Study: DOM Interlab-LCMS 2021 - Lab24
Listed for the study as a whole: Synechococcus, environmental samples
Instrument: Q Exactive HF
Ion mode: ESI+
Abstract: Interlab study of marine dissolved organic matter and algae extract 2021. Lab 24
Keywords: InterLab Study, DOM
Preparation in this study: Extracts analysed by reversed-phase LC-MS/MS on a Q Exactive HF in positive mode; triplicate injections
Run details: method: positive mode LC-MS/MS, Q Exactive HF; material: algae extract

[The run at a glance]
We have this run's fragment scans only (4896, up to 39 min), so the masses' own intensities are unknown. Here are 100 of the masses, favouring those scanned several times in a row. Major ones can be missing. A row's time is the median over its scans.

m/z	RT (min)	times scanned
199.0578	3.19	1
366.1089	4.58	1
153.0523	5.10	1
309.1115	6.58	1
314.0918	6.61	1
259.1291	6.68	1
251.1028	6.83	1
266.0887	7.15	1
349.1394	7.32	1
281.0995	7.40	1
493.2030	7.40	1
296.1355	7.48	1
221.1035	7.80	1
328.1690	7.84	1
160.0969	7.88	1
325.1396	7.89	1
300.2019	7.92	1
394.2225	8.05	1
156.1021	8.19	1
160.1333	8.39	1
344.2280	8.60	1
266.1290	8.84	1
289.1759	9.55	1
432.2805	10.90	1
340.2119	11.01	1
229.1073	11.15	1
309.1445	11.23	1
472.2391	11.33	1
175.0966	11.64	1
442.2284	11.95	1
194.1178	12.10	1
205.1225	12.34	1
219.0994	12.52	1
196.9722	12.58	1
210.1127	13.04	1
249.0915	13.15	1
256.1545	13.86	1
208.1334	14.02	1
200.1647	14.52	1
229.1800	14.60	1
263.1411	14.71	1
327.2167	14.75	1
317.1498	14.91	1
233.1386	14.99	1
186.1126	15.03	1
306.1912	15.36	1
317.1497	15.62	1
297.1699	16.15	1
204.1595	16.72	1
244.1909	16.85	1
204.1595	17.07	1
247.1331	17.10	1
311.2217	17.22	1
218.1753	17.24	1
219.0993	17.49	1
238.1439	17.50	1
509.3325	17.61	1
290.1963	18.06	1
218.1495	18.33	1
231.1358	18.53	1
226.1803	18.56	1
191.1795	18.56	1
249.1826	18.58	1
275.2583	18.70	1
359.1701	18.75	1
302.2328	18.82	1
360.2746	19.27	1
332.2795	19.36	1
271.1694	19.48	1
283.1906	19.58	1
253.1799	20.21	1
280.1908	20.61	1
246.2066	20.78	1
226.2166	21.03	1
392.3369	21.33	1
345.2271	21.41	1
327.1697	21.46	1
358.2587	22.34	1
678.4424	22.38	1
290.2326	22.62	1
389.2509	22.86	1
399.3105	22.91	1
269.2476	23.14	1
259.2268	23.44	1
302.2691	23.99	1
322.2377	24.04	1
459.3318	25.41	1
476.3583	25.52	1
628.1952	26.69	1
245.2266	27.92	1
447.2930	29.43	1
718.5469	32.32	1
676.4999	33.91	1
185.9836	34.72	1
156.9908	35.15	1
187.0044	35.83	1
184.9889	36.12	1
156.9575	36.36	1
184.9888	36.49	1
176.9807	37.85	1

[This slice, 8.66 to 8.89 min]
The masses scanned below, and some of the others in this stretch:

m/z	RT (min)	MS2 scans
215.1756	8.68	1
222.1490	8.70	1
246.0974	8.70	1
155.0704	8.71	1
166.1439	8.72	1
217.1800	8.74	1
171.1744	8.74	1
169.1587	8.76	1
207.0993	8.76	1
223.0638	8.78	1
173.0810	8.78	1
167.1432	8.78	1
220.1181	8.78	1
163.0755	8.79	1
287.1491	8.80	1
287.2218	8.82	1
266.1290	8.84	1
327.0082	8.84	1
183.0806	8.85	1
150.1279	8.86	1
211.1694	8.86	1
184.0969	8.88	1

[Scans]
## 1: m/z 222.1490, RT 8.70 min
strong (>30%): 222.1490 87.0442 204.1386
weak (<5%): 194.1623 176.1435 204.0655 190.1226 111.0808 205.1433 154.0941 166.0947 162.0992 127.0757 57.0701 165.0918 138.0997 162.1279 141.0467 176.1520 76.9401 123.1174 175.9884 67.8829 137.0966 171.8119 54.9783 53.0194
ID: The ion is C13H20NO2+. (p = 0.95).
Peak assignments: m/z 87.0442 C4H7O2+; m/z 111.0808 C7H11O+; m/z 127.0757 C7H11O2+; m/z 176.1435 C12H18N+; m/z 190.1226 C12H16NO+; m/z 204.1386 C13H18NO+; m/z 222.1490 C13H20NO2+ precursor

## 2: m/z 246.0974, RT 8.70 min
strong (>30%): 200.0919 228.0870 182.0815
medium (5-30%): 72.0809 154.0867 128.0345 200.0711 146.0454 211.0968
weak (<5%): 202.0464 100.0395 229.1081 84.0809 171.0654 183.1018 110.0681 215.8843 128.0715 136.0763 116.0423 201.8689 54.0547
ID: Likely formula C10H15NO6 ([M+H]+, ion C10H16NO6+). (p = 0.90).
Peak assignments: m/z 72.0809 C4H10N+; m/z 84.0809 C5H10N+; m/z 100.0395 C4H6NO2+; m/z 128.0345 C5H6NO3+; m/z 146.0454 C5H8NO4+; m/z 154.0867 C8H12NO2+; m/z 171.0654 C8H11O4+; m/z 182.0815 C9H12NO3+; m/z 200.0919 C9H14NO4+; m/z 228.0870 C10H14NO5+

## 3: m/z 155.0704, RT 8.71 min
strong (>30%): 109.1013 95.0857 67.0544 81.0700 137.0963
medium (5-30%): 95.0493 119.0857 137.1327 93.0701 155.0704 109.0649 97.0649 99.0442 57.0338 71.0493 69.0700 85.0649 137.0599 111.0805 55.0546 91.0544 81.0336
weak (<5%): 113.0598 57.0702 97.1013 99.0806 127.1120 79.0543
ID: Likely formula C8H10O3 ([M+H]+, ion C8H11O3+). (p = 0.75).
Peak assignments: m/z 55.0546 C4H7+; m/z 57.0338 C3H5O+; m/z 57.0702 C4H9+; m/z 67.0544 C5H7+; m/z 69.0700 C5H9+; m/z 71.0493 C4H7O+; m/z 81.0336 C5H5O+; m/z 81.0700 C6H9+; m/z 85.0649 C5H9O+; m/z 91.0544 C7H7+; m/z 93.0701 C7H9+; m/z 95.0493 C6H7O+; m/z 97.0649 C6H9O+; m/z 99.0442 C5H7O2+; m/z 109.0649 C7H9O+; m/z 111.0805 C7H11O+; m/z 113.0598 C6H9O2+; m/z 137.0599 C8H9O2+; m/z 155.0704 C8H11O3+ precursor

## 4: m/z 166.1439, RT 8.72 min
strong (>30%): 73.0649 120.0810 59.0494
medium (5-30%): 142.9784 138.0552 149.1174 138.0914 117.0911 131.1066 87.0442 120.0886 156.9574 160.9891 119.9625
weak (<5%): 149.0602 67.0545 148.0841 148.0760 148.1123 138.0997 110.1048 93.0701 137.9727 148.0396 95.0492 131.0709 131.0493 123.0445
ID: Likely formula C7H16O3 ([M+NH4]+, ion C7H20NO3+). (p = 0.99).
Peak assignments: m/z 59.0494 C3H7O+; m/z 73.0649 C4H9O+; m/z 87.0442 C4H7O2+; m/z 117.0911 C6H13O2+; m/z 131.1066 C7H15O2+; m/z 149.1174 C7H17O3+

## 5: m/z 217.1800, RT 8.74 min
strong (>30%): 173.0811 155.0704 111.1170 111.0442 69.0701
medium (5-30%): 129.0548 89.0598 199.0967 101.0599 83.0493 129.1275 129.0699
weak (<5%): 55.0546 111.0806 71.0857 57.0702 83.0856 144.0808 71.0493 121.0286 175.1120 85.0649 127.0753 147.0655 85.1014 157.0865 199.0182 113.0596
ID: Likely formula C12H24O3 ([M+H]+, ion C12H25O3+).

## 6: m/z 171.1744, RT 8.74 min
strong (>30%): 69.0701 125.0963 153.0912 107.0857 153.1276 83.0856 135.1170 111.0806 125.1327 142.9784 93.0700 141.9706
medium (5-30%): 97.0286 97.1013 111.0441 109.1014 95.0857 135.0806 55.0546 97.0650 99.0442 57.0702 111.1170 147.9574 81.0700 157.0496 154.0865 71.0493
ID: Likely formula C11H22O ([M+H]+, ion C11H23O+).

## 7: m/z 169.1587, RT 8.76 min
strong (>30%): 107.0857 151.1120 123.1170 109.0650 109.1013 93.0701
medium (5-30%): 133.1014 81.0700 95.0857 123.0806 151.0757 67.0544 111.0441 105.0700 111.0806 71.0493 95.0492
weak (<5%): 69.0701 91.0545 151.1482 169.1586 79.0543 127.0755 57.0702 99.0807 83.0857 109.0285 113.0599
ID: Likely formula C11H20O ([M+H]+, ion C11H21O+). (p = 0.90).
Peak assignments: m/z 67.0544 C5H7+; m/z 69.0701 C5H9+; m/z 71.0493 C4H7O+; m/z 81.0700 C6H9+; m/z 95.0857 C7H11+; m/z 107.0857 C8H11+; m/z 109.1013 C8H13+; m/z 111.0806 C7H11O+; m/z 123.1170 C9H15+; m/z 151.1482 C11H19+; m/z 169.1586 C11H21O+ precursor

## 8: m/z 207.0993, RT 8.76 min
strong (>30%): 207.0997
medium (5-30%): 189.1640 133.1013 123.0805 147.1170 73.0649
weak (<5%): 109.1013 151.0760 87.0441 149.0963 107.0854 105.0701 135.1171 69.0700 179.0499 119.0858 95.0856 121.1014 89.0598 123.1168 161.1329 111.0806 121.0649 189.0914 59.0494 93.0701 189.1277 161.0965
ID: Likely formula C10H16O3 ([M+Na]+, ion C10H16NaO3+). Another ion of the same compound would help confirm this. (p = 0.82).
Peak assignments: m/z 59.0494 C3H7O+; m/z 69.0700 C5H9+; m/z 73.0649 C4H9O+; m/z 87.0441 C4H7O2+; m/z 89.0598 C4H9O2+; m/z 93.0701 C7H9+; m/z 95.0856 C7H11+; m/z 105.0701 C8H9+; m/z 107.0854 C8H11+; m/z 109.1013 C8H13+; m/z 111.0806 C7H11O+; m/z 119.0858 C9H11+; m/z 121.0649 C8H9O+; m/z 123.0805 C8H11O+; m/z 123.1168 C9H15+; m/z 133.1013 C10H13+; m/z 149.0963 C10H13O+; m/z 151.0760 C9H11O2+; m/z 207.0997 C10H16NaO3+ precursor

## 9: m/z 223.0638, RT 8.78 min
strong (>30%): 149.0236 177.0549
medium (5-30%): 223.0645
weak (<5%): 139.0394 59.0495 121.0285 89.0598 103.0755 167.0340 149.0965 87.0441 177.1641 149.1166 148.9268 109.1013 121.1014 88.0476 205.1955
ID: Likely calcium adduct ion: CaC10H15O3+. (p = 0.57)

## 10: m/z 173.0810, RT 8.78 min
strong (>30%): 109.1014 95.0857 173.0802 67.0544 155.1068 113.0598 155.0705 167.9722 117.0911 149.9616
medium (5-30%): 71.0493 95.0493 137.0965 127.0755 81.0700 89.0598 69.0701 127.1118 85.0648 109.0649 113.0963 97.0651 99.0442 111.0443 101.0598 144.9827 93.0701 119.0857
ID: The ion is C8H13O4+. (p = 0.99).
Peak assignments: m/z 67.0544 C5H7+; m/z 69.0701 C5H9+; m/z 71.0493 C4H7O+; m/z 81.0700 C6H9+; m/z 85.0648 C5H9O+; m/z 89.0598 C4H9O2+; m/z 93.0701 C7H9+; m/z 95.0493 C6H7O+; m/z 95.0857 C7H11+; m/z 97.0651 C6H9O+; m/z 99.0442 C5H7O2+; m/z 101.0598 C5H9O2+; m/z 109.0649 C7H9O+; m/z 111.0443 C6H7O2+; m/z 113.0598 C6H9O2+; m/z 117.0911 C6H13O2+; m/z 127.0755 C7H11O2+; m/z 155.0705 C8H11O3+; m/z 173.0802 C8H13O4+ precursor

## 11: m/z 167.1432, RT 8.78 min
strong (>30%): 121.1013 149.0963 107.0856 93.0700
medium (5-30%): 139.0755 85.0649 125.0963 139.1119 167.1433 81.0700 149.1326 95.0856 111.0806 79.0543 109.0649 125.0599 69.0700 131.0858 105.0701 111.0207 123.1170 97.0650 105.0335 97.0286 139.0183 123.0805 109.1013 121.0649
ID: The ion is C11H19O+. (p = 1.00).
Peak assignments: m/z 69.0700 C5H9+; m/z 79.0543 C6H7+; m/z 81.0700 C6H9+; m/z 85.0649 C5H9O+; m/z 93.0700 C7H9+; m/z 95.0856 C7H11+; m/z 97.0650 C6H9O+; m/z 105.0701 C8H9+; m/z 107.0856 C8H11+; m/z 109.0649 C7H9O+; m/z 109.1013 C8H13+; m/z 111.0806 C7H11O+; m/z 123.0805 C8H11O+; m/z 123.1170 C9H15+; m/z 125.0963 C8H13O+; m/z 139.1119 C9H15O+; m/z 149.1326 C11H17+; m/z 167.1433 C11H19O+ precursor

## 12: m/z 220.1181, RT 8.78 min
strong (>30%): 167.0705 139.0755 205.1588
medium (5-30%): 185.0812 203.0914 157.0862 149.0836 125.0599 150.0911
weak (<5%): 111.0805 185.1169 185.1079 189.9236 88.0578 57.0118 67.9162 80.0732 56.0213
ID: Likely formula C9H14O5 ([M+NH4]+, ion C9H18NO5+). (p = 0.94).
Peak assignments: m/z 111.0805 C7H11O+; m/z 125.0599 C7H9O2+; m/z 139.0755 C8H11O2+; m/z 157.0862 C8H13O3+; m/z 167.0705 C9H11O3+; m/z 185.0812 C9H13O4+; m/z 203.0914 C9H15O5+

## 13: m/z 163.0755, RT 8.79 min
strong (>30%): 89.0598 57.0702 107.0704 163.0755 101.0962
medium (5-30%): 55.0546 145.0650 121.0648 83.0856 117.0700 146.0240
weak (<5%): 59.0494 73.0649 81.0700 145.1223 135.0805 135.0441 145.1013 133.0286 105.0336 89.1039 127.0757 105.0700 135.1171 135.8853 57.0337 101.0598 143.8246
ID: The ion is C10H11O2+.

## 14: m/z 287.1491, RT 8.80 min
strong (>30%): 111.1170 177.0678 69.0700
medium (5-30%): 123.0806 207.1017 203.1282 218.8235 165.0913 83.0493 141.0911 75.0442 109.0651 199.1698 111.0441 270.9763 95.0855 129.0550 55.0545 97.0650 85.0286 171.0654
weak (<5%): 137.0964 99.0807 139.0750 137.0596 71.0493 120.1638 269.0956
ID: Ion formula probably C14H23O6+. (p = 0.79).
Peak assignments: m/z 55.0545 C4H7+; m/z 69.0700 C5H9+; m/z 75.0442 C3H7O2+; m/z 83.0493 C5H7O+; m/z 85.0286 C4H5O2+; m/z 95.0855 C7H11+; m/z 97.0650 C6H9O+; m/z 99.0807 C6H11O+; m/z 109.0651 C7H9O+; m/z 111.0441 C6H7O2+; m/z 111.1170 C8H15+; m/z 123.0806 C8H11O+; m/z 129.0550 C6H9O3+; m/z 137.0596 C8H9O2+; m/z 137.0964 C9H13O+; m/z 139.0750 C8H11O2+; m/z 141.0911 C8H13O2+; m/z 165.0913 C10H13O2+; m/z 171.0654 C8H11O4+; m/z 199.1698 C12H23O2+; m/z 203.1282 C10H19O4+; m/z 207.1017 C12H15O3+

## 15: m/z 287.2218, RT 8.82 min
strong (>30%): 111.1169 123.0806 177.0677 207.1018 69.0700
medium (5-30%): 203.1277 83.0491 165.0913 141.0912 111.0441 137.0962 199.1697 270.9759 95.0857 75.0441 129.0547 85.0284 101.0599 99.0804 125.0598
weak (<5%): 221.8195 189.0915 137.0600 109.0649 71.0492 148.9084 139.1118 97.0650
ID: [M+H]+ of C16H30O4, probably 2,2,4-Trimethyl-1,3-pentadienol diisobutyrate, CC(C)C(=O)OCC(C)(C)C(OC(=O)C(C)C)C(C)C. (p = 0.77).
Candidates for C16H30O4 [M+H]+, with the chance of each: 2,2,4-Trimethyl-1,3-pentadienol diisobutyrate, CC(C)C(=O)OCC(C)(C)C(OC(=O)C(C)C)C(C)C, p=77%; other, p=23%
Peak assignments: m/z 69.0700 C5H9+; m/z 71.0492 C4H7O+ (*C(=O)C(C)C); m/z 75.0441 C3H7O2+; m/z 83.0491 C5H7O+; m/z 85.0284 C4H5O2+; m/z 95.0857 C7H11+; m/z 97.0650 C6H9O+; m/z 99.0804 C6H11O+; m/z 101.0599 C5H9O2+ (*COC(=O)C(C)C); m/z 109.0649 C7H9O+; m/z 111.0441 C6H7O2+; m/z 111.1169 C8H15+; m/z 123.0806 C8H11O+; m/z 125.0598 C7H9O2+; m/z 129.0547 C6H9O3+; m/z 137.0600 C8H9O2+; m/z 137.0962 C9H13O+; m/z 139.1118 C9H15O+; m/z 141.0912 C8H13O2+; m/z 199.1697 C12H23O2+; m/z 203.1277 C10H19O4+

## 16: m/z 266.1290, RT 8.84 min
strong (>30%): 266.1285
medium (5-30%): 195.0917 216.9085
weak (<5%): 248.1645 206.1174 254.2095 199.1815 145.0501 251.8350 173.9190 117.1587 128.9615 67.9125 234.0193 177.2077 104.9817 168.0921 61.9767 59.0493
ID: By mass alone: 59.0493 C3H7O+.

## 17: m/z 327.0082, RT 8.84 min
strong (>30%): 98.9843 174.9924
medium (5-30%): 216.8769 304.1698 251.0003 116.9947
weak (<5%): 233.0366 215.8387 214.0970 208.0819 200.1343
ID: Ion formula probably C9H19Cl3O4P+. (p = 0.88)

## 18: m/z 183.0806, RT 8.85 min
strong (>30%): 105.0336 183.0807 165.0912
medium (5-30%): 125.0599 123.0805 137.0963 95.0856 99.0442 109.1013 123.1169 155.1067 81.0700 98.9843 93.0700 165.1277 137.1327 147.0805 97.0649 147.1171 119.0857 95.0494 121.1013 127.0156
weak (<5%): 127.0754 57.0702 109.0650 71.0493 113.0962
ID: Tentatively Benzophenone, O=C(c1ccccc1)c1ccccc1 or a related isomer (C13H10O, [M+H]+).

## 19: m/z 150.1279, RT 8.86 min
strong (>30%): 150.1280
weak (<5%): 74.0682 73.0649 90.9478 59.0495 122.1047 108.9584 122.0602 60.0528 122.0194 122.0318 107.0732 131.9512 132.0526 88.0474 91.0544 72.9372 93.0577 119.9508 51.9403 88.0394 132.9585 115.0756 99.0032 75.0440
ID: Ion formula probably C10H16N+.

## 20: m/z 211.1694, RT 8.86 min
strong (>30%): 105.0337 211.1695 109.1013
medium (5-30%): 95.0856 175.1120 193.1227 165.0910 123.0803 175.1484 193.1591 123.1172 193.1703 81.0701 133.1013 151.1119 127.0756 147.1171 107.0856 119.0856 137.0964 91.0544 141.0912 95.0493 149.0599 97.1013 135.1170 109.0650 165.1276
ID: Likely formula C13H22O2 ([M+H]+, ion C13H23O2+). (p = 0.86).
Peak assignments: m/z 81.0701 C6H9+; m/z 91.0544 C7H7+; m/z 95.0493 C6H7O+; m/z 95.0856 C7H11+; m/z 97.1013 C7H13+; m/z 107.0856 C8H11+; m/z 109.0650 C7H9O+; m/z 109.1013 C8H13+; m/z 123.0803 C8H11O+; m/z 123.1172 C9H15+; m/z 127.0756 C7H11O2+; m/z 133.1013 C10H13+; m/z 135.1170 C10H15+; m/z 137.0964 C9H13O+; m/z 141.0912 C8H13O2+; m/z 147.1171 C11H15+; m/z 151.1119 C10H15O+; m/z 165.1276 C11H17O+; m/z 175.1484 C13H19+; m/z 193.1591 C13H21O+; m/z 211.1695 C13H23O2+ precursor

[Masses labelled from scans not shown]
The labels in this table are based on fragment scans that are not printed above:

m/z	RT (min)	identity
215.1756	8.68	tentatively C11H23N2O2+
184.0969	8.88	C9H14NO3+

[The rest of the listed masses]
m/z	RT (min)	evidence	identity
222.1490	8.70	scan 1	C13H20NO2+
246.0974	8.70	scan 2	probably C10H15NO6 [M+H]+
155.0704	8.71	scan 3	probably C8H10O3 [M+H]+
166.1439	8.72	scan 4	probably C7H16O3 [M+NH4]+
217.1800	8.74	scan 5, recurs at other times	probably C12H24O3 [M+H]+ (perhaps background, or a peak's tail)
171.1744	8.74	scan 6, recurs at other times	probably C11H22O [M+H]+ (perhaps background, or a peak's tail)
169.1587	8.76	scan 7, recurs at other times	probably C11H20O [M+H]+ (perhaps background, or a peak's tail)
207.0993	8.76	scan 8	probably C10H16O3 [M+Na]+
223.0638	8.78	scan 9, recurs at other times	probably a calcium adduct ion (perhaps background, or a peak's tail)
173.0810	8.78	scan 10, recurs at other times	C8H13O4+ (perhaps background, or a peak's tail)
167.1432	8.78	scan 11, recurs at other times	C11H19O+ (perhaps background, or a peak's tail)
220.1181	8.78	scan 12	probably C9H14O5 [M+NH4]+
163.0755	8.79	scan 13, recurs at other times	probably C10H11O2+ (perhaps background, or a peak's tail)
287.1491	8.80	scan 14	tentatively C14H23O6+
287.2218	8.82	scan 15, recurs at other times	likely 2,2,4-Trimethyl-1,3-pentadienol diisobutyrate, C16H30O4 [M+H]+, usually a lab contaminant (perhaps background, or a peak's tail)
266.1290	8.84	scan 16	not assigned
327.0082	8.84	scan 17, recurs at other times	tentatively C9H19Cl3O4P+ (perhaps background, or a peak's tail)
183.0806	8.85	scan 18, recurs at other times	tentatively Benzophenone or an isomer, C13H10O [M+H]+, usually a lab contaminant (perhaps background, or a peak's tail)
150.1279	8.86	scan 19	tentatively C10H16N+
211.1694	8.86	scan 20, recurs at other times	probably C13H22O2 [M+H]+ (perhaps background, or a peak's tail)